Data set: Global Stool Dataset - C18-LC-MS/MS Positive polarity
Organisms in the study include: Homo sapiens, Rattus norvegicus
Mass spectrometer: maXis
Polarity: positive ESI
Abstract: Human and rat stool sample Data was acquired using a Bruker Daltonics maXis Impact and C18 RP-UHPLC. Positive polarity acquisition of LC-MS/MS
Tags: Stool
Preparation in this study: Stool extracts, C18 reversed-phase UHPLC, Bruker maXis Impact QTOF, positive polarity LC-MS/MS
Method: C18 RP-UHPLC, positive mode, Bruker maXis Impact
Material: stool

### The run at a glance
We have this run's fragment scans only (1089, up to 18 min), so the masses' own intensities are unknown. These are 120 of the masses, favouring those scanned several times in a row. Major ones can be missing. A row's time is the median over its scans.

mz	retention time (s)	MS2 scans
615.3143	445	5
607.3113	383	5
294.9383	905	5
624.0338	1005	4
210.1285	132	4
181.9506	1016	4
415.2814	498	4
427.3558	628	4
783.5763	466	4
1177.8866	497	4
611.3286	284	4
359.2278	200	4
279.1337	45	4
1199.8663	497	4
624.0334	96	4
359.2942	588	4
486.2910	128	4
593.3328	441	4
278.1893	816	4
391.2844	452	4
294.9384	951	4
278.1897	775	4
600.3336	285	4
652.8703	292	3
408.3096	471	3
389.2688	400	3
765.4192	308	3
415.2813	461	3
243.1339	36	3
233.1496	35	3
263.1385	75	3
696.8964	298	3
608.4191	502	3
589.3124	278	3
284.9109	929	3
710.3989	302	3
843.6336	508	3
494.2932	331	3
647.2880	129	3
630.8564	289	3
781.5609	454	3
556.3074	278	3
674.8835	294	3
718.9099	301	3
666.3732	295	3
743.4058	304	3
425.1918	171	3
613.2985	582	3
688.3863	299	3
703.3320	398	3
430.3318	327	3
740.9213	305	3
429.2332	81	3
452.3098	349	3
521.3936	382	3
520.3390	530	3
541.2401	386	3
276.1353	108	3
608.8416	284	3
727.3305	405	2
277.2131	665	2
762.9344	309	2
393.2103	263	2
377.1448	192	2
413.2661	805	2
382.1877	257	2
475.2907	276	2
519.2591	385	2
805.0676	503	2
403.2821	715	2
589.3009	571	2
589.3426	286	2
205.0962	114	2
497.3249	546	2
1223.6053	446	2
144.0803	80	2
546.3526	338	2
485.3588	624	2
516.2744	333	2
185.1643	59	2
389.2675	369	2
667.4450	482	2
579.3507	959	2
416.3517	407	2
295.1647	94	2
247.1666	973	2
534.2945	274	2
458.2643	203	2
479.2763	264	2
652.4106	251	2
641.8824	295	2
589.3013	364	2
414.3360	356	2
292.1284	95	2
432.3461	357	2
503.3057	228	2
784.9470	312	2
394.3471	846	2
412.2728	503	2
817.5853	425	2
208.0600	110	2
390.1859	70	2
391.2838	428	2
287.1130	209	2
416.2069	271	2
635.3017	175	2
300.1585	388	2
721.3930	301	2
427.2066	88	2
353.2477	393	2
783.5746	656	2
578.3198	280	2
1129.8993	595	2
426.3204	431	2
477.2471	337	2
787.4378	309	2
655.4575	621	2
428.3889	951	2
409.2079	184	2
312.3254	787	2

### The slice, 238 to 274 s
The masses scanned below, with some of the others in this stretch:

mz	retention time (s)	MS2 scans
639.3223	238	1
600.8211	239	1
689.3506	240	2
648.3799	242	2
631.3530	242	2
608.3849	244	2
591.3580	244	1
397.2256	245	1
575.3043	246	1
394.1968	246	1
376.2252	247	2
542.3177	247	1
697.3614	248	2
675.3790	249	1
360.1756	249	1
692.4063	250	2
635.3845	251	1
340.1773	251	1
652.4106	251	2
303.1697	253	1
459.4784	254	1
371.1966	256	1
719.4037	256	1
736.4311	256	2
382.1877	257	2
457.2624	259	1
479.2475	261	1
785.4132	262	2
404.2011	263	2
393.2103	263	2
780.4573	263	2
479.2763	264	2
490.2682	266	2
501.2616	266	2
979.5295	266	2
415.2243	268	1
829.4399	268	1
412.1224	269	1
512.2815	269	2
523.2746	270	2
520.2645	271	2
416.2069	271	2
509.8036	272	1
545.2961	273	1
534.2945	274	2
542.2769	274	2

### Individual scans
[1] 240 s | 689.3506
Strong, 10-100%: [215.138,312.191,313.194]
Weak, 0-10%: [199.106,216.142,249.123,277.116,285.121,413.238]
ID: Likely formula C33H48N6O10 ([M+H]+, ion C33H49N6O10+). Confidence 0.96.
Candidates for C33H48N6O10 [M+H]+, with the chance of each: CC(C)C(NC(=O)C1CCCN1C(=O)C1CCCN1C(=O)C(NC(=O)C(Cc1ccccc1)NC(=O)C(N)CCC(=O)O)C(C)O)C(=O)O (in silico) (21%) | other (79%)
Assigned peaks: m/z 312.191 C15H26N3O4+ | m/z 249.123 C13H17N2O3+ | m/z 215.138 C10H19N2O3+ | m/z 199.106 C9H15N2O3+

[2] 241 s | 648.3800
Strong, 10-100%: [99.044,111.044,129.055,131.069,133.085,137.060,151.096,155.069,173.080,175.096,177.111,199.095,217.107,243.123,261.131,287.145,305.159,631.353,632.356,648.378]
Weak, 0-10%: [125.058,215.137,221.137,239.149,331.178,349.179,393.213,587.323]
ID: Likely formula C28H54O15 ([M+NH4]+, ion C28H58NO15+). Confidence 0.90.
Candidates for C28H54O15 [M+NH4]+, with the chance of each: OCCOCCOCCOCCOCCOCCOC1COC2C(OCCOCCOCCOCCOCCO)COC12 (in silico) (8%) | O=C(O)CCCCC(=O)OCCOCCOCCOCCOCCOCCOCCOCCOCCOCCOCCO (5%) | other (87%)
Assigned peaks: m/z 648.378 precursor | m/z 631.353 C28H55O15+ (loss of NH3) | m/z 587.323 C26H51O14+ (loss of C2H7NO) | m/z 349.179 C23H25O3+ | m/z 305.159 C14H25O7+ | m/z 243.123 C12H19O5+ | m/z 239.149 C10H23O6+ | m/z 221.137 C10H21O5+ | m/z 217.107 C10H17O5+ | m/z 199.095 C10H15O4+ | m/z 177.111 C8H17O4+ | m/z 175.096 C8H15O4+ | m/z 173.080 C8H13O4+ | m/z 155.069 C8H11O3+ | m/z 151.096 C6H15O4+ | m/z 133.085 C6H13O3+ | m/z 131.069 C6H11O3+ | m/z 129.055 C6H9O3+ | m/z 111.044 C6H7O2+ | m/z 99.044 C5H7O2+

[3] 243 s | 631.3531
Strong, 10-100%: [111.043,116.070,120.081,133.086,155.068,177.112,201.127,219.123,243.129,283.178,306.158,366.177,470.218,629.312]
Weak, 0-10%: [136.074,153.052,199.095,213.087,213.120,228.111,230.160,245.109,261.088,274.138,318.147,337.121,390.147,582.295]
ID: Comes out with scan 2, and together they fit one molecule, C28H54O15, as [M+NH4]+ there and [M+H]+ here. Going by this scan only: Small ions: 133.086 C6H13O3+, 120.081 C8H10N+, 116.070 C5H10NO2+. Possible markers: 133.086 (polyethylene glycol unit).

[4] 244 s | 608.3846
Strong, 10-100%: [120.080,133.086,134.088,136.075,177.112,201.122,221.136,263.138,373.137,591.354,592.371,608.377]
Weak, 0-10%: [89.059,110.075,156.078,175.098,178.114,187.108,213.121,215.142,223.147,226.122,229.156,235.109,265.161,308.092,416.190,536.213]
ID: C26H54O14, seen as [M+NH4]+; assigned to HO-PEG13-OH, OCCOCCOCCOCCOCCOCCOCCOCCOCCOCCOCCOCCOCCO. Confidence 1.00. Likely class: Organooxygen compounds.
Candidates for C26H54O14 [M+NH4]+, with the chance of each: HO-PEG13-OH, OCCOCCOCCOCCOCCOCCOCCOCCOCCOCCOCCOCCOCCO (100%) | other (0%)
Assigned peaks: m/z 608.377 precursor | m/z 591.354 C26H55O14+ (loss of NH3) | m/z 226.122 C15H16NO+ | m/z 223.147 C17H19+ | m/z 215.142 C15H19O+ | m/z 177.112 C8H17O4+ | m/z 133.086 C6H13O3+ | m/z 89.059 C4H9O2+

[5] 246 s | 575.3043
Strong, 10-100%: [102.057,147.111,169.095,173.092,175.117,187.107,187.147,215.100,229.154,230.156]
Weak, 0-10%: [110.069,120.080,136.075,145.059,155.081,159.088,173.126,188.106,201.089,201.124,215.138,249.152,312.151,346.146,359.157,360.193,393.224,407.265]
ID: Small ions: 173.092 C7H13N2O3+, 120.080 C8H10N+.

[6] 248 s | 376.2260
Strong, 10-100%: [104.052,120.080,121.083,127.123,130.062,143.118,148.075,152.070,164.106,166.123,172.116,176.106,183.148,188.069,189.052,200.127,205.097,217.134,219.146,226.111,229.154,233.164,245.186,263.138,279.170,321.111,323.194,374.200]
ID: Candidate ion formulas, none certain: C17H34N3O4S+, score 0.11. Small ions: 166.123 C10H16NO+, 152.070 C8H10NO2+, 143.118 C7H15N2O+, 127.123 C7H15N2+, 120.080 C8H10N+. Possible markers: 120.080 (phenylalanine immonium).

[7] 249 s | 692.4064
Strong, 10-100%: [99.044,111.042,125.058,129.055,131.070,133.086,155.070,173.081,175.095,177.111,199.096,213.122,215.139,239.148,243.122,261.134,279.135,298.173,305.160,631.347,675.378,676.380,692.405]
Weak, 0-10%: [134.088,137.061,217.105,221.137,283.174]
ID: Ion formula probably C30H62NO16+. Confidence 0.52.
Assigned peaks: m/z 692.405 precursor | m/z 675.378 C30H59O16+ (loss of NH3) | m/z 305.160 C14H25O7+ | m/z 283.174 C12H27O7+ | m/z 279.135 C19H19O2+ | m/z 261.134 C12H21O6+ | m/z 243.122 C12H19O5+ | m/z 239.148 C10H23O6+ | m/z 221.137 C10H21O5+ | m/z 199.096 C10H15O4+ | m/z 177.111 C8H17O4+ | m/z 175.095 C8H15O4+ | m/z 173.081 C8H13O4+ | m/z 155.070 C8H11O3+ | m/z 133.086 C6H13O3+ | m/z 131.070 C6H11O3+ | m/z 129.055 C6H9O3+ | m/z 99.044 C5H7O2+

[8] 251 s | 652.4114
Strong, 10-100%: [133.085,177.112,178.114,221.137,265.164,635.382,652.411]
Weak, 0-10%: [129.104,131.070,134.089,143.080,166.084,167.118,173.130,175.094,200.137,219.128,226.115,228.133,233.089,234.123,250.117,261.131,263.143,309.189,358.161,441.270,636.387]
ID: [M+NH4]+ of C28H58O15; best candidate, uncertain: HO-PEG14-OH, OCCOCCOCCOCCOCCOCCOCCOCCOCCOCCOCCOCCOCCOCCO. Confidence 0.50. Likely class: Organooxygen compounds.
Candidates for C28H58O15 [M+NH4]+, with the chance of each: HO-PEG14-OH, OCCOCCOCCOCCOCCOCCOCCOCCOCCOCCOCCOCCOCCOCCO (50%) | other (50%)
Assigned peaks: m/z 652.411 precursor | m/z 635.382 C28H59O15+ (loss of NH3) | m/z 309.189 C14H29O7+ | m/z 265.164 C12H25O6+ | m/z 263.143 C19H19O+ | m/z 261.131 C12H21O6+ | m/z 221.137 C10H21O5+ | m/z 177.112 C8H17O4+ | m/z 133.085 C6H13O3+ | m/z 131.070 C6H11O3+

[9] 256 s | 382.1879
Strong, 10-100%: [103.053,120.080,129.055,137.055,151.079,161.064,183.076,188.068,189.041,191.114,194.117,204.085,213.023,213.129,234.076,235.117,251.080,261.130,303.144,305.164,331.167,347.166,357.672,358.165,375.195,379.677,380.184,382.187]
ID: Small ions: 120.080 C8H10N+. Possible markers: 120.080 (phenylalanine immonium).

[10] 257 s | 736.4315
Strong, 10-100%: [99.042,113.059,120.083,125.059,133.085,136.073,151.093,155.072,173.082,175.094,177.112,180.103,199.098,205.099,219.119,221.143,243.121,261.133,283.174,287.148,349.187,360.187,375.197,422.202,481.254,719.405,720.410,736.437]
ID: Likely formula C32H62O17 ([M+NH4]+, ion C32H66NO17+). A better scan would help confirm this. Confidence 0.83.
Assigned peaks: m/z 736.437 precursor | m/z 719.405 C32H63O17+ (loss of NH3) | m/z 375.197 C28H25N+• | m/z 360.187 C13H30NO10+ | m/z 349.187 C19H27NO5+• | m/z 287.148 C14H23O6+ | m/z 283.174 C12H27O7+ | m/z 261.133 C12H21O6+ | m/z 243.121 C12H19O5+ | m/z 199.098 C13H13NO+• | m/z 177.112 C8H17O4+ | m/z 155.072 C11H9N+• | m/z 133.085 C6H13O3+ | m/z 125.059 C7H9O2+ | m/z 113.059 C6H9O2+

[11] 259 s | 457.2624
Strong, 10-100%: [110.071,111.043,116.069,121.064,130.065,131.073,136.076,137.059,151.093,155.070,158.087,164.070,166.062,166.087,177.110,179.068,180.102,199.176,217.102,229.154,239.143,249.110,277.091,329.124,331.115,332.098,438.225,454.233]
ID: Small ions: 166.087 C9H12NO2+, 136.076 C8H10NO+, 130.065 C9H8N+, 110.071 C5H8N3+. Possible markers: 136.076 (tyrosine immonium), 130.065 (indole methylene), 110.071 (histidine immonium).

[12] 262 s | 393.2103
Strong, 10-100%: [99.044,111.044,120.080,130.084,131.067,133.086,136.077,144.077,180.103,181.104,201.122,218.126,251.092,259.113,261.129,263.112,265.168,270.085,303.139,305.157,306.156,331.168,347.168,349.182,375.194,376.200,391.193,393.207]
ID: Losses from the precursor: C2H6O to 347.168. Small ions: 120.080 C8H10N+, 111.044 C6H7O2+, 99.044 C5H7O2+. Possible markers: 120.080 (phenylalanine immonium).

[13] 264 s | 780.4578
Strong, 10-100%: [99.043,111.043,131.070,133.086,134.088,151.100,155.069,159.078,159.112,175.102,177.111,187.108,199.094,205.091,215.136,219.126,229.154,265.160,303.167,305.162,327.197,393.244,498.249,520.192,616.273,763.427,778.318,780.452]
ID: Small ions: 133.086 C6H13O3+. Possible markers: 133.086 (polyethylene glycol unit).

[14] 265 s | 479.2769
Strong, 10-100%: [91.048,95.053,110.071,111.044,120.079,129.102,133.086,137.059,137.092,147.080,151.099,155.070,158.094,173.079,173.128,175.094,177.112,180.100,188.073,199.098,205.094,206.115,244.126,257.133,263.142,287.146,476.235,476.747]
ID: Small ions: 155.070 C8H11O3+, 133.086 C6H13O3+, 129.102 C6H13N2O+, 111.044 C6H7O2+. Possible markers: 133.086 (polyethylene glycol unit).

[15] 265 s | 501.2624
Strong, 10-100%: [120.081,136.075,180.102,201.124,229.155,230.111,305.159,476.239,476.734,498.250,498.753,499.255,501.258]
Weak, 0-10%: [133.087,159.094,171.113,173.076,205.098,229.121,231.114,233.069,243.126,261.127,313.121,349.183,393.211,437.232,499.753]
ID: Small ions: 120.081 C8H10N+. Possible markers: 120.081 (phenylalanine immonium).

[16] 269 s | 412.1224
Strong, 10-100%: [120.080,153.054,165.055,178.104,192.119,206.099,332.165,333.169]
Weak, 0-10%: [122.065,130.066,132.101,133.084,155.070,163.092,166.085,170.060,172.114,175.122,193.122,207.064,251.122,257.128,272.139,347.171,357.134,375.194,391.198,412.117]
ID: Ion formula probably C19H23FNO6S+. Confidence 0.59.
Candidates for C19H22FNO6S [M+H]+, with the chance of each: COc1cc(OCC2CNCCC2c2ccc(F)cc2)ccc1OS(=O)(=O)O (39%) | other (61%)
Assigned peaks: m/z 412.117 precursor | m/z 332.165 C19H23FNO3+ (loss of SO3) | m/z 251.122 C18H16F+ | m/z 172.114 C9H18NS+ | m/z 165.055 C6H10FO4+ | m/z 163.092 C11H12F+ | m/z 155.070 C8H11O3+ | m/z 132.101 C6H14NO2+ | m/z 130.066 C6H9FNO+ | m/z 120.080 C8H10N+

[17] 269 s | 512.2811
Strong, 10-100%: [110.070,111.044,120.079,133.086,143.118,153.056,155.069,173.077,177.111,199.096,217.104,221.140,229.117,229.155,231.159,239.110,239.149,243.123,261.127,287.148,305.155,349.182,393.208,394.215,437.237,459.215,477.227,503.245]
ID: Candidate ion formulas, none certain: C24H43NNaO9+, score 0.08. Small ions: 143.118 C7H15N2O+, 133.086 C6H13O3+, 111.044 C6H7O2+, 110.070 C5H8N3+. Possible markers: 133.086 (polyethylene glycol unit), 110.070 (histidine immonium).

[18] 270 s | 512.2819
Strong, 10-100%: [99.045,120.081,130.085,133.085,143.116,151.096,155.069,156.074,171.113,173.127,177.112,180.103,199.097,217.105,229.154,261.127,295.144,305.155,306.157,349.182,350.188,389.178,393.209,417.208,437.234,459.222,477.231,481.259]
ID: Ion formula probably C22H38N7O7+. This spectrum alone may not be enough to confirm it. Confidence 0.67.
Assigned peaks: m/z 417.208 C16H29N6O7+ (loss of C6H9N) | m/z 393.209 C14H29N6O7+ | m/z 389.178 C14H25N6O7+ | m/z 349.182 C12H25N6O6+ | m/z 305.155 C10H21N6O5+ | m/z 229.154 C11H21N2O3+ | m/z 173.127 C8H17N2O2+ | m/z 171.113 C8H15N2O2+ | m/z 155.069 C6H9N3O2+• | m/z 151.096 C6H15O4+ | m/z 133.085 C6H13O3+ | m/z 120.081 C8H10N+ | m/z 99.045 C5H7O2+

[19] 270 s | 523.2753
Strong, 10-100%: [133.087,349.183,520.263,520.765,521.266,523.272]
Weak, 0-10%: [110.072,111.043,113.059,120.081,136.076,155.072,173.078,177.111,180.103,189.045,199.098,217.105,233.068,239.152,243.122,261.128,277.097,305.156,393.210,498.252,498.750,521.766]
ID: Small ions: 136.076 C8H10NO+, 120.081 C8H10N+.

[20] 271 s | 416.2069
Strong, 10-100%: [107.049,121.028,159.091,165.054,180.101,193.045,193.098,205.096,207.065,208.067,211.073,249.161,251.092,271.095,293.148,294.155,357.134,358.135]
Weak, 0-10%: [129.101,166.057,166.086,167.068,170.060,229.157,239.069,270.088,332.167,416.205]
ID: Ion formula probably C23H30NO6+. Confidence 0.68.
Assigned peaks: m/z 416.205 precursor | m/z 357.134 C20H21O6+ (loss of C3H9N) | m/z 271.095 C16H15O4+ | m/z 251.092 C13H15O5+ | m/z 239.069 C15H11O3+ | m/z 229.157 C16H21O+ | m/z 207.065 C11H11O4+ | m/z 180.101 C10H14NO2+ | m/z 170.060 C11H8NO+ | m/z 166.086 C9H12NO2+ | m/z 165.054 C9H9O3+ | m/z 121.028 C7H5O2+ | m/z 107.049 C7H7O+

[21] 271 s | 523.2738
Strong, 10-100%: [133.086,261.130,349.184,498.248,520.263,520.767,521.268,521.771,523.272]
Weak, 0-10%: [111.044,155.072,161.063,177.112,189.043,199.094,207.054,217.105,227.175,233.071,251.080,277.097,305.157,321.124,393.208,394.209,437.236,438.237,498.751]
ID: Small ions: 133.086 C6H13O3+. Possible markers: 133.086 (polyethylene glycol unit).

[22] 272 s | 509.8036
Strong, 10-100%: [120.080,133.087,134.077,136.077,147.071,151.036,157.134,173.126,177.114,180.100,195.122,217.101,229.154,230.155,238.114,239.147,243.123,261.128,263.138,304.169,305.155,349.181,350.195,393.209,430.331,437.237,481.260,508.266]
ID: Small ions: 157.134 C8H17N2O+, 120.080 C8H10N+. Possible markers: 120.080 (phenylalanine immonium).

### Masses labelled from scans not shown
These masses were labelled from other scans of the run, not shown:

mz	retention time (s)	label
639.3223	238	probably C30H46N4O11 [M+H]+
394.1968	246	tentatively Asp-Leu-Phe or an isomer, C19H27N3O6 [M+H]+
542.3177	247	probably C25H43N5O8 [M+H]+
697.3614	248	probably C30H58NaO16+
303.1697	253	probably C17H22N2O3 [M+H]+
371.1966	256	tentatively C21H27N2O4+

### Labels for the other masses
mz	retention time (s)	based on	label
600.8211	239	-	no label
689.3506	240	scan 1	probably C33H48N6O10 [M+H]+
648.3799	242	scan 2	probably C28H54O15 [M+NH4]+, in a PEG-type series, so probably a contaminant
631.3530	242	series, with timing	probably [M+H]+ of the molecule that gives 648.3799 (C28H54O15), in a PEG-type series, so probably a contaminant
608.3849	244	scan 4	HO-PEG13-OH, C26H54O14 [M+NH4]+, usually a lab contaminant
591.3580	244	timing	probably [M+H]+ of the molecule that gives 608.3849 (HO-PEG13-OH), usually a lab contaminant
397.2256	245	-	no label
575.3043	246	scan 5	no label
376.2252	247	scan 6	no label
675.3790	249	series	likely an ethoxylated polymer, one of a series 44.026 Da apart in neutral mass
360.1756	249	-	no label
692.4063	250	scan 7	tentatively C30H62NO16+, in a PEG-type series, so probably a contaminant
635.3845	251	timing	probably [M+H]+ of the molecule that gives 652.4106 (tentatively HO-PEG14-OH), usually a lab contaminant
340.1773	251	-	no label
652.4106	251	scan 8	tentatively HO-PEG14-OH, C28H58O15 [M+NH4]+, usually a lab contaminant
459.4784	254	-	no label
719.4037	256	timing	probably [M+H]+ of the molecule that gives 736.4311 (C32H62O17), in a PEG-type series, so probably a contaminant
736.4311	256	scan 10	probably C32H62O17 [M+NH4]+, in a PEG-type series, so probably a contaminant
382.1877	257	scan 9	no label
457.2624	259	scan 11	no label
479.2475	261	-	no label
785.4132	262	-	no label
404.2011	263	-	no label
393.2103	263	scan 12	no label
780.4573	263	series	likely an ethoxylated polymer, one of a series 44.026 Da apart in neutral mass
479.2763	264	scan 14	no label
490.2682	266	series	likely an ethoxylated polymer, one of a series 44.026 Da apart in neutral mass
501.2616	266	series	likely an ethoxylated polymer, one of a series 44.026 Da apart in neutral mass
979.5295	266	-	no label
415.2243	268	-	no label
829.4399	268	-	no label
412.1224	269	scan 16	tentatively C19H23FNO6S+
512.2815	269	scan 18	tentatively C22H38N7O7+
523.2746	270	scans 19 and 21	no label
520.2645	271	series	likely an ethoxylated polymer, one of a series 44.026 Da apart in neutral mass
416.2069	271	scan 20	tentatively C23H30NO6+
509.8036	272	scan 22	no label
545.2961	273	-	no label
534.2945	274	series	likely an ethoxylated polymer, one of a series 44.026 Da apart in neutral mass
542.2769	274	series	likely an ethoxylated polymer, one of a series 44.026 Da apart in neutral mass

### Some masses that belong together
- At 242 s, 2 masses probably come from one molecule, C28H54O15, in a PEG-type series, so probably a contaminant: 648.3799 [M+NH4]+ and 631.3530 [M+H]+.
- At 244 s, 2 masses probably come from one molecule, HO-PEG13-OH (C26H54O14), usually a lab contaminant: 608.3849 [M+NH4]+ and 591.3580 [M+H]+.
- At 251 s, 2 masses probably come from one molecule, tentatively HO-PEG14-OH (C28H58O15), usually a lab contaminant: 652.4106 [M+NH4]+ and 635.3845 [M+H]+.
- At 256 s, 2 masses probably come from one molecule, C32H62O17, in a PEG-type series, so probably a contaminant: 736.4311 [M+NH4]+ and 719.4037 [M+H]+.